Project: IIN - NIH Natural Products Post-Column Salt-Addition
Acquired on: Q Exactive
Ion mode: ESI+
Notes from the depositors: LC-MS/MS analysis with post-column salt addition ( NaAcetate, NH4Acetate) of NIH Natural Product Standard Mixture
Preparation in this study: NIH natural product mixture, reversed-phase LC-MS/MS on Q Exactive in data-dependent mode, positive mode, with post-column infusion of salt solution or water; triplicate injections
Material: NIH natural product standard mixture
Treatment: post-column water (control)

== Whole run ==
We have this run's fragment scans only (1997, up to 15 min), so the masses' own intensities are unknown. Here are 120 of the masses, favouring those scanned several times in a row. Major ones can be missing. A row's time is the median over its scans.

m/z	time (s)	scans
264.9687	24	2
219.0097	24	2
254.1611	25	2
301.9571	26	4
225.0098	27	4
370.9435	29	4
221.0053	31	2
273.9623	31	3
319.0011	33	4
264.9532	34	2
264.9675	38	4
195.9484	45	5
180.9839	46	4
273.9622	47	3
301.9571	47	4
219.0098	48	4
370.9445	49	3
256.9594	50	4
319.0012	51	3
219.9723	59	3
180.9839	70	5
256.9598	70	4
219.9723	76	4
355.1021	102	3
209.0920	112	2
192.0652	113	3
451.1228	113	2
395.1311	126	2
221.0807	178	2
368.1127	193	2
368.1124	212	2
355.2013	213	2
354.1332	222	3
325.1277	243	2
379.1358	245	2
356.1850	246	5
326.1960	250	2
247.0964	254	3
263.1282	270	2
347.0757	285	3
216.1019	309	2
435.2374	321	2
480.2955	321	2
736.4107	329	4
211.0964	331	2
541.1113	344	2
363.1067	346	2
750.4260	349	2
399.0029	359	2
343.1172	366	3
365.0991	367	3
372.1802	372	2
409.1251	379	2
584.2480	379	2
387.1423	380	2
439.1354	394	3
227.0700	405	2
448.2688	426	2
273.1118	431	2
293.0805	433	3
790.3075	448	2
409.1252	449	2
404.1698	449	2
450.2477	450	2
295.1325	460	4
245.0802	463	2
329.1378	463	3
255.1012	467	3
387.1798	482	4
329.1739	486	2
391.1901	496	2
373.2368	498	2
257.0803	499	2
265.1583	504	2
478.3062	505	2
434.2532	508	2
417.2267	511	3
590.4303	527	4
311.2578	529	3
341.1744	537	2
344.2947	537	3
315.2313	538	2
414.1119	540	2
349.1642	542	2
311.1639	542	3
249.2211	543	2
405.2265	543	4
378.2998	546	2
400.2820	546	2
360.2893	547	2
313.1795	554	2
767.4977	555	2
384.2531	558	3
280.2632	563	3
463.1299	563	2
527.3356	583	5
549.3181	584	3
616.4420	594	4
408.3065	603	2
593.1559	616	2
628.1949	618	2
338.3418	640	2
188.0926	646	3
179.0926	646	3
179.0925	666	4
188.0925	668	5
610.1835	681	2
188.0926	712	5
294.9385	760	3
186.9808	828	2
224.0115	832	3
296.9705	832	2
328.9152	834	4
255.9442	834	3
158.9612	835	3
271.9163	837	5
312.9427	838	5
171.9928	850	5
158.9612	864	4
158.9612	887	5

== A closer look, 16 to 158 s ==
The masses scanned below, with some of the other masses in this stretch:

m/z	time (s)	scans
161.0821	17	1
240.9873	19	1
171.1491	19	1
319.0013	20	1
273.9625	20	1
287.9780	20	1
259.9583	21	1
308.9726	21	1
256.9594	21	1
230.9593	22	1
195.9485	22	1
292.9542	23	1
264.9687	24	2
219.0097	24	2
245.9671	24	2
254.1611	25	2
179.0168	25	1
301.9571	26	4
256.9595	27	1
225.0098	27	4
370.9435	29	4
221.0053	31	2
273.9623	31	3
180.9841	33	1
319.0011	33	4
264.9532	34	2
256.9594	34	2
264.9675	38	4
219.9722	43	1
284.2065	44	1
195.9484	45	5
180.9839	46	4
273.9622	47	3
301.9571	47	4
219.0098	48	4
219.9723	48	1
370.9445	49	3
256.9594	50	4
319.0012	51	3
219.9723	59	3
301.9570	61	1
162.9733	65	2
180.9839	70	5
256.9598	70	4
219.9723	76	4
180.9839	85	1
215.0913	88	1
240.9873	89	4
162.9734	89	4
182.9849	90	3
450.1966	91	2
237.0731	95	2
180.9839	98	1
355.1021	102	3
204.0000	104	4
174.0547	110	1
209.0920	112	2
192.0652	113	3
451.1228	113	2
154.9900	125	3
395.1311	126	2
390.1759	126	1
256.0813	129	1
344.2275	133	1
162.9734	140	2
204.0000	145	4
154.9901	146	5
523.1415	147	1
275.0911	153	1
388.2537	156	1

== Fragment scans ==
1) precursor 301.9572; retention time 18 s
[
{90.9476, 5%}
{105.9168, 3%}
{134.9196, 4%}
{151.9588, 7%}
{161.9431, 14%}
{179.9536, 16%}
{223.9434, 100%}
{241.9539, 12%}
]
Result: Reads as inorganic or metal-containing ion. Estimated probability 0.80.

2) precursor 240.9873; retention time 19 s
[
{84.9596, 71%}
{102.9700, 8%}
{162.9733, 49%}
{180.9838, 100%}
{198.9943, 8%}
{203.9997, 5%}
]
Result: Reads as inorganic or metal-containing ion. Estimated probability 0.80.

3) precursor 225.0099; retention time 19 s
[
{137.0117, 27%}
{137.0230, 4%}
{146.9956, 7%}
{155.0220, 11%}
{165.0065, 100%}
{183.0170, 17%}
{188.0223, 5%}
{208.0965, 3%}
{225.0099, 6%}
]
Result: Ion formula probably C7H10KN2O2S+. Estimated probability 0.85.
Annotated peaks: 225.0099 C7H10KN2O2S+ (precursor) | 165.0065 C5H6KN2O2+ loss of C2H4S | 155.0220 C4H8KN2O2+ loss of C3H2S | 146.9956 C5H4KN2O+ loss of C2H6OS | 137.0117 C4H6KN2O+ loss of C3H4OS

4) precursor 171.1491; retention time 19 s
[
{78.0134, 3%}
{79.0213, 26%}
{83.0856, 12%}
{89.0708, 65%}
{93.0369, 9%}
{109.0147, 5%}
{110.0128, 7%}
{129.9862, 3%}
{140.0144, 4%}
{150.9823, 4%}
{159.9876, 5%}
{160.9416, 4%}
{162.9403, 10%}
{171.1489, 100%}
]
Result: Ion C9H19N2O+, likely [M+H]+ of C9H18N2O; structure open. Estimated probability 0.81.
Annotated peaks: 171.1489 C9H19N2O+ (precursor) | 89.0708 C3H9N2O+ loss of C6H10 | 83.0856 C6H11+ loss of C3H8N2O

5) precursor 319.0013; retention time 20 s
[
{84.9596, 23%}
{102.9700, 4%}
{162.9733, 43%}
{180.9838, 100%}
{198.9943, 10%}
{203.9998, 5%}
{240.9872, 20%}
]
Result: Reads as inorganic or metal-containing ion. Estimated probability 0.80.

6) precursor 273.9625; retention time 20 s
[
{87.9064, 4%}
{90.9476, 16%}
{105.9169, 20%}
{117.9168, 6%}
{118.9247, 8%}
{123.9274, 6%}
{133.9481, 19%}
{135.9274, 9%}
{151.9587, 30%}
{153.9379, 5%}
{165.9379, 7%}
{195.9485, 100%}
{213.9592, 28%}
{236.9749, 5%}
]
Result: Reads as inorganic or metal-containing ion. Estimated probability 0.80.

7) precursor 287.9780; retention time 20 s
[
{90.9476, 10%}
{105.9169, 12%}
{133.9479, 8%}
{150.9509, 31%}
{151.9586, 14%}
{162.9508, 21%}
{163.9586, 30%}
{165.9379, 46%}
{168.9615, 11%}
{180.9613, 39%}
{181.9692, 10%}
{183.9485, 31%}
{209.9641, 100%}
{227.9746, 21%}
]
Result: Reads as inorganic or metal-containing ion. Estimated probability 0.80.

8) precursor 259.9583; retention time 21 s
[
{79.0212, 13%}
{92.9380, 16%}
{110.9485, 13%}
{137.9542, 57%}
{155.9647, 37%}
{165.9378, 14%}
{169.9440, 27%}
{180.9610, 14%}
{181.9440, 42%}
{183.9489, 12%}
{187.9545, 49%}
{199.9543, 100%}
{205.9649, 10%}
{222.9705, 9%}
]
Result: Reads as inorganic or metal-containing ion. Estimated probability 0.80.

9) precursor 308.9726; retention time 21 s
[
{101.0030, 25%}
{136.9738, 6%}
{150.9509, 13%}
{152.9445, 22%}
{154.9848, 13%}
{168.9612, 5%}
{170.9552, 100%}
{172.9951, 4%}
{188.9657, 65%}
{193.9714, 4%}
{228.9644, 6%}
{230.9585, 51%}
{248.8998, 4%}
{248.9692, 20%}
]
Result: Reads as inorganic or metal-containing ion. Estimated probability 0.80.

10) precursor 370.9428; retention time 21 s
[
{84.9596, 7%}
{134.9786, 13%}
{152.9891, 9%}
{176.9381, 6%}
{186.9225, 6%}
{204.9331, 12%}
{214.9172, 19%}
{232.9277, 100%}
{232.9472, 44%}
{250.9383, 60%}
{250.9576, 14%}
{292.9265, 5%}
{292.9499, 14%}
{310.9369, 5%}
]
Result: Reads as inorganic or metal-containing ion. Estimated probability 0.80.

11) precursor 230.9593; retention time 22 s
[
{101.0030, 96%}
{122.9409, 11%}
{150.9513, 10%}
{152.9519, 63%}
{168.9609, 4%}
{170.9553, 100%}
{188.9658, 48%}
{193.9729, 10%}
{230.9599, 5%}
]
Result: Reads as inorganic or metal-containing ion. Estimated probability 0.80.

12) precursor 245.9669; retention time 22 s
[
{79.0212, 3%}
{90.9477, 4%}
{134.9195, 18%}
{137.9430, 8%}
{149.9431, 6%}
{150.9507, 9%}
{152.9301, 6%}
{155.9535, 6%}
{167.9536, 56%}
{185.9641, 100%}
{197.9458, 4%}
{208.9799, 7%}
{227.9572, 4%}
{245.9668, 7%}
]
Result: Reads as inorganic or metal-containing ion. Estimated probability 0.80.

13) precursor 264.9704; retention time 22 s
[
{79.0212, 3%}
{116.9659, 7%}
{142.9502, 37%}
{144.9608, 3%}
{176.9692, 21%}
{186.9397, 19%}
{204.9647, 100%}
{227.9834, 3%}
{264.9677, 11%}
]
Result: Reads as inorganic or metal-containing ion. Estimated probability 0.80.

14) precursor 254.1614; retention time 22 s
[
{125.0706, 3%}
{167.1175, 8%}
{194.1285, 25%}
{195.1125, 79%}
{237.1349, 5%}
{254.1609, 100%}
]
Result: Tentatively Verpacamide A, NC(N)=NCCCC1NC(=O)C2CCCN2C1=O or a related isomer (C11H19N5O2, [M+H]+). Estimated probability 0.60.
Annotated peaks: 254.1609 C11H20N5O2+ (precursor) | 237.1349 C11H17N4O2+ loss of NH3 | 195.1125 C10H15N2O2+ loss of CH5N3 | 194.1285 C10H16N3O+ loss of CH4N2O | 167.1175 C9H15N2O+ loss of C2H5N3O

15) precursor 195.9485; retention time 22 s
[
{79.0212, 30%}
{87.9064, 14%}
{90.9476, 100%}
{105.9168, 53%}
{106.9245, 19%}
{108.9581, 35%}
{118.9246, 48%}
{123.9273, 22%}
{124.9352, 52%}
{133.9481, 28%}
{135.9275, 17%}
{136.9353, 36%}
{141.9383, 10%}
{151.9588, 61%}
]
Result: Reads as inorganic or metal-containing ion. Estimated probability 0.80.

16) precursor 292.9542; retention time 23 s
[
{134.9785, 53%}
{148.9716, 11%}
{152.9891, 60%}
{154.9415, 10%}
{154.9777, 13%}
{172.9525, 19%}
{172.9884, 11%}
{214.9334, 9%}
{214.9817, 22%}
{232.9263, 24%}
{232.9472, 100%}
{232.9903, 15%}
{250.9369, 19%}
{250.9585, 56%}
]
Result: Reads as inorganic or metal-containing ion. Estimated probability 0.80.

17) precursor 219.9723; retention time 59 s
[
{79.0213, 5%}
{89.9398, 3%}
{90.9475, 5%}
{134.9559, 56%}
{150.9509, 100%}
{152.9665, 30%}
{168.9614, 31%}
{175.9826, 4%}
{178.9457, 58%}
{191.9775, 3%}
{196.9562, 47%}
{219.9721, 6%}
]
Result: Reads as inorganic or metal-containing ion. Estimated probability 0.80.

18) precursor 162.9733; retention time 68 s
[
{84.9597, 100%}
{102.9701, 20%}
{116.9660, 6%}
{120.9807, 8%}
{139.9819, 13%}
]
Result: Probably not a sample metabolite as such: calcium adduct ion, CaC3H7O3S+. Estimated probability 0.65.

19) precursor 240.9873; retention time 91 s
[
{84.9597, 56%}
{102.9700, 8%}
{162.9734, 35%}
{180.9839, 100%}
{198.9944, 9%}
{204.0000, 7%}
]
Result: Reads as inorganic or metal-containing ion. A better scan would help confirm this. Estimated probability 0.78.

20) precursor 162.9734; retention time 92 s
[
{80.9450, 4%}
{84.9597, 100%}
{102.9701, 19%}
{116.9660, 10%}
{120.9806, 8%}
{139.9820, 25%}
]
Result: Reads as inorganic or metal-containing ion. Estimated probability 0.80.

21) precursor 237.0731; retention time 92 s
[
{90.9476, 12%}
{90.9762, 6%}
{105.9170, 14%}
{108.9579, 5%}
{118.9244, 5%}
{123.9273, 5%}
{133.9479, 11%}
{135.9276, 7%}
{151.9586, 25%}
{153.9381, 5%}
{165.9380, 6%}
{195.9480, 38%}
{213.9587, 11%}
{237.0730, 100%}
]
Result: Ion formula C10H14NaO5+; adduct and structure open. Another ion of the same compound would help confirm this. Some main peaks are unassigned, so the spectrum may be mixed.

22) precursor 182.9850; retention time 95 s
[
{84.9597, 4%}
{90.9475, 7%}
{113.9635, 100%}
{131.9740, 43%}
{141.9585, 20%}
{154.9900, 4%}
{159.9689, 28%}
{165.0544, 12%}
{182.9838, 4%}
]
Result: Reads as inorganic or metal-containing ion. Estimated probability 0.80.

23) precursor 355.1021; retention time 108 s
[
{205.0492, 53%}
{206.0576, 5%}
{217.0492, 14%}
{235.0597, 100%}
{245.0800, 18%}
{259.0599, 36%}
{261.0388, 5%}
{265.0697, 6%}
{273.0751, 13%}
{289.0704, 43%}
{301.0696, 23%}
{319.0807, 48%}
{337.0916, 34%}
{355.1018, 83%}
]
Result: Tentatively Biflorin, Cc1cc(=O)c2c(O)c(C3OC(CO)C(O)C(O)C3O)c(O)cc2o1 or a related isomer (C16H18O9, [M+H]+). Estimated probability 0.52.
Annotated peaks: 355.1018 C16H19O9+ (precursor) | 337.0916 C16H17O8+ loss of H2O | 319.0807 C16H15O7+ loss of 2 H2O | 301.0696 C16H13O6+ loss of 3 H2O | 289.0704 C15H13O6+ | 273.0751 C15H13O5+ | 265.0697 C13H13O6+ loss of C3H6O3 | 261.0388 C13H9O6+ | 259.0599 C14H11O5+ | 245.0800 C14H13O4+ loss of C2H6O5 | 235.0597 C12H11O5+ loss of C4H8O4 | 217.0492 C12H9O4+ loss of C4H10O5 | 205.0492 C11H9O4+ loss of C5H10O5
Candidates for C16H18O9 [M+H]+, with the chance of each: Biflorin, Cc1cc(=O)c2c(O)c(C3OC(CO)C(O)C(O)C3O)c(O)cc2o1 (37%) | Isobiflorin, Cc1cc(=O)c2c(O)cc(O)c(C3OC(CO)C(O)C(O)C3O)c2o1 (21%) | something else (42%)

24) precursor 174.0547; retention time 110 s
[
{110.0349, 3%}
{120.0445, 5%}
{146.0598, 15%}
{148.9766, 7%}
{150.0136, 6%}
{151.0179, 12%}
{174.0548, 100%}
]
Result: Ion C10H8NO2+, likely [M+H]+ of C10H7NO2; structure open.

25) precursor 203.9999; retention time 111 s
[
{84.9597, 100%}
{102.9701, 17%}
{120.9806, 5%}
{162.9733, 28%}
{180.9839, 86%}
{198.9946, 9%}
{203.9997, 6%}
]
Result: Reads as inorganic or metal-containing ion. Estimated probability 0.80.

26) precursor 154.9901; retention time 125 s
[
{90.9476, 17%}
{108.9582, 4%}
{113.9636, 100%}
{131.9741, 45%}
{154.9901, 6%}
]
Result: Reads as inorganic or metal-containing ion. Estimated probability 0.80.

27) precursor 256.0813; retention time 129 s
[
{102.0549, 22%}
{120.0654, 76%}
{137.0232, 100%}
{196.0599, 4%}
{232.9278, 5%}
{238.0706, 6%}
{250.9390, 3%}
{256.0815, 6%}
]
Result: Tentatively methyl 2-[(2,3-dihydroxybenzoyl)amino]-3-hydroxypropanoate, COC(=O)C(CO)NC(=O)c1cccc(O)c1O or a related isomer (C11H13NO6, [M+H]+). Estimated probability 0.68.
Annotated peaks: 256.0815 C11H14NO6+ (precursor) | 238.0706 C11H12NO5+ loss of H2O | 137.0232 C7H5O3+ loss of C4H9NO3 | 120.0654 C4H10NO3+ loss of C7H4O3 | 102.0549 C4H8NO2+ loss of C7H6O4
Candidates for C11H13NO6 [M+H]+, with the chance of each: methyl 2-[(2,3-dihydroxybenzoyl)amino]-3-hydroxypropanoate, COC(=O)C(CO)NC(=O)c1cccc(O)c1O (30%) | methyl 3-[(2,3-dihydroxybenzoyl)amino]-2-hydroxypropanoate, COC(=O)C(O)CNC(=O)c1cccc(O)c1O (5%) | methyl 2-[(2,6-dihydroxybenzoyl)amino]-3-hydroxypropanoate, COC(=O)C(CO)NC(=O)c1c(O)cccc1O (4%) | something else (61%)

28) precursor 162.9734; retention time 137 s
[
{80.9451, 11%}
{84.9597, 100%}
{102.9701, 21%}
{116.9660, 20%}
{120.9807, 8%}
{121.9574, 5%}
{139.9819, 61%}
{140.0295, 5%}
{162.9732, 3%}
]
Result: Reads as inorganic or metal-containing ion. Estimated probability 0.80.

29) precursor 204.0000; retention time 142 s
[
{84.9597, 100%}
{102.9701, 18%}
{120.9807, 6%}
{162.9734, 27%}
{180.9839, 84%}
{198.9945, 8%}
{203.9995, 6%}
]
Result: Reads as inorganic or metal-containing ion. Estimated probability 0.80.

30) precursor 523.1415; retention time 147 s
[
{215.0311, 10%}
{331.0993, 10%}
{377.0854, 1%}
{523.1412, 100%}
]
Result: Likely COc1cc2ccc(=O)oc2cc1OC1OC(COC2OC(C)C(O)C(O)C2O)C(O)C(O)C1O or a close isomer (C22H28O13, [M+Na]+). Estimated probability 0.72. Likely class: Coumarins and derivatives.
Annotated peaks: 523.1412 C22H28NaO13+ (precursor) | 377.0854 C18H17O9+ | 331.0993 C12H20NaO9+ loss of C10H8O4 | 215.0311 C10H8NaO4+
Candidates for C22H28O13 [M+Na]+, with the chance of each: COc1cc2ccc(=O)oc2cc1OC1OC(COC2OC(C)C(O)C(O)C2O)C(O)C(O)C1O (13%) | Cc1cc(=O)c2c(O)cc(OC3OC(C)C(OC4OC(CO)C(O)C(O)C4O)C(O)C3O)cc2o1 (11%) | 5-Hydroxy-2-methylchromone-7-O-rutinoside, Cc1cc(=O)c2c(O)cc(OC3OC(COC4OC(C)C(O)C(O)C4O)C(O)C(O)C3O)cc2o1 (6%) | something else (70%)

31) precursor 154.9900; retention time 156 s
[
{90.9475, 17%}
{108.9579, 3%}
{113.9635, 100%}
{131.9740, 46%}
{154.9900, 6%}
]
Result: Reads as inorganic or metal-containing ion. Estimated probability 0.80.

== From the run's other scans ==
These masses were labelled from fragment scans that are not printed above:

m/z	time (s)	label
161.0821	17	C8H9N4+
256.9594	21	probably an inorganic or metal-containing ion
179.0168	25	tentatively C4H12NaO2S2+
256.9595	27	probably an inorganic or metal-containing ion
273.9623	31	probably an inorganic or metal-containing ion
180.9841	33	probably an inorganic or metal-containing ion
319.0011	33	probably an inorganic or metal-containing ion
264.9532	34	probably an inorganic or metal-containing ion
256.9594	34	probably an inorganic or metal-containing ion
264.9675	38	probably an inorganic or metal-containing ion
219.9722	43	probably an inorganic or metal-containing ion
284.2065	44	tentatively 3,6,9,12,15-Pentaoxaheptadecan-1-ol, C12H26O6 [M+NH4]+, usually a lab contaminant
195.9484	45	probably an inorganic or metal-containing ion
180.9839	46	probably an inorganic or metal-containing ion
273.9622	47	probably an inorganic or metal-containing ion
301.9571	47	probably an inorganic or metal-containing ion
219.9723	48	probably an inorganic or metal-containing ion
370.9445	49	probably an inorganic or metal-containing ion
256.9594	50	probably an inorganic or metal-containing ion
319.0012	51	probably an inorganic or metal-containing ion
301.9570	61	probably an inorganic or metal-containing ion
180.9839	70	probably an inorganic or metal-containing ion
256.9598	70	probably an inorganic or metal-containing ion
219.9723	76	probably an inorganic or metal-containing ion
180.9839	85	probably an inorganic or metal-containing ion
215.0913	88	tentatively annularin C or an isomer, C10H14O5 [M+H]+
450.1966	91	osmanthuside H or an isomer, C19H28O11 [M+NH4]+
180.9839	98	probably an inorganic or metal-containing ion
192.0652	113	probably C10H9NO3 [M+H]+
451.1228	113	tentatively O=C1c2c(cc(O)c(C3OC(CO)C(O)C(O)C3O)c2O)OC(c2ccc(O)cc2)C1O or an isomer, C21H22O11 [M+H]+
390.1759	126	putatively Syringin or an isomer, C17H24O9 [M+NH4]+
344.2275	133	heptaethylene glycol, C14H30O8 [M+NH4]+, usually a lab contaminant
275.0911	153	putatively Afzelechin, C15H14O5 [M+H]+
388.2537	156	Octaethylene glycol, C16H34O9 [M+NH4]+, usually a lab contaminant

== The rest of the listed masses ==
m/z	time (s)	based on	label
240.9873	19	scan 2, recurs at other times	probably an inorganic or metal-containing ion (perhaps background, or a peak's tail)
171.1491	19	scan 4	probably C9H18N2O [M+H]+
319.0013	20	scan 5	probably an inorganic or metal-containing ion
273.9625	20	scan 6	probably an inorganic or metal-containing ion
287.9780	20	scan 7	probably an inorganic or metal-containing ion
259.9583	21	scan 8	probably an inorganic or metal-containing ion
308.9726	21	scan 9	probably an inorganic or metal-containing ion
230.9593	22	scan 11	probably an inorganic or metal-containing ion
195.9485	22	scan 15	probably an inorganic or metal-containing ion
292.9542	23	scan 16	probably an inorganic or metal-containing ion
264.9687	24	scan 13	probably an inorganic or metal-containing ion
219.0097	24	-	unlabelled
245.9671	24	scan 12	probably an inorganic or metal-containing ion
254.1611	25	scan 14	tentatively Verpacamide A or an isomer, C11H19N5O2 [M+H]+
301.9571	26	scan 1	probably an inorganic or metal-containing ion
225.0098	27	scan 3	tentatively C7H10KN2O2S+
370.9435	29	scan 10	probably an inorganic or metal-containing ion
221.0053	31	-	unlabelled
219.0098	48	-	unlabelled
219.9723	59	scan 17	probably an inorganic or metal-containing ion
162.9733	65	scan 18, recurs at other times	probably a calcium adduct ion (perhaps background, or a peak's tail)
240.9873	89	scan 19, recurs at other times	probably an inorganic or metal-containing ion (perhaps background, or a peak's tail)
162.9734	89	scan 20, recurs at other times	probably an inorganic or metal-containing ion (perhaps background, or a peak's tail)
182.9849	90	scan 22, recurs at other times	probably an inorganic or metal-containing ion (perhaps background, or a peak's tail)
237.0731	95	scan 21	probably C10H14NaO5+ (the spectrum may be mixed)
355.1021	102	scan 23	tentatively Biflorin or an isomer, C16H18O9 [M+H]+
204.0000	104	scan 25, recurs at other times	probably an inorganic or metal-containing ion (perhaps background, or a peak's tail)
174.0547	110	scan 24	probably C10H7NO2 [M+H]+
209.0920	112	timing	probably [M+NH4]+ of the molecule that gives 192.0652 (C10H9NO3)
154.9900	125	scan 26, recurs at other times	probably an inorganic or metal-containing ion (perhaps background, or a peak's tail)
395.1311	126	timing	probably [M+Na]+ of the molecule that gives 390.1759 (putatively Syringin or an isomer)
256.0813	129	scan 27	tentatively methyl 2-[(2,3-dihydroxybenzoyl)amino]-3-hydroxypropanoate or an isomer, C11H13NO6 [M+H]+
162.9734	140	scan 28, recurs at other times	probably an inorganic or metal-containing ion (perhaps background, or a peak's tail)
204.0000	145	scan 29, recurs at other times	probably an inorganic or metal-containing ion (perhaps background, or a peak's tail)
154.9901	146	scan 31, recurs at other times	probably an inorganic or metal-containing ion (perhaps background, or a peak's tail)
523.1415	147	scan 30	likely COc1cc2ccc(=O)oc2cc1OC1OC(COC2OC(C)C(O)C(O)C2O)C(O)C(O)C1O or an isomer, C22H28O13 [M+Na]+

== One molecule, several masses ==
- At 113 s, 2 masses probably come from one molecule, C10H9NO3: 192.0652 [M+H]+ and 209.0920 [M+NH4]+.
- At 126 s, 2 masses probably come from one molecule, putatively Syringin or an isomer (C17H24O9): 390.1759 [M+NH4]+ and 395.1311 [M+Na]+.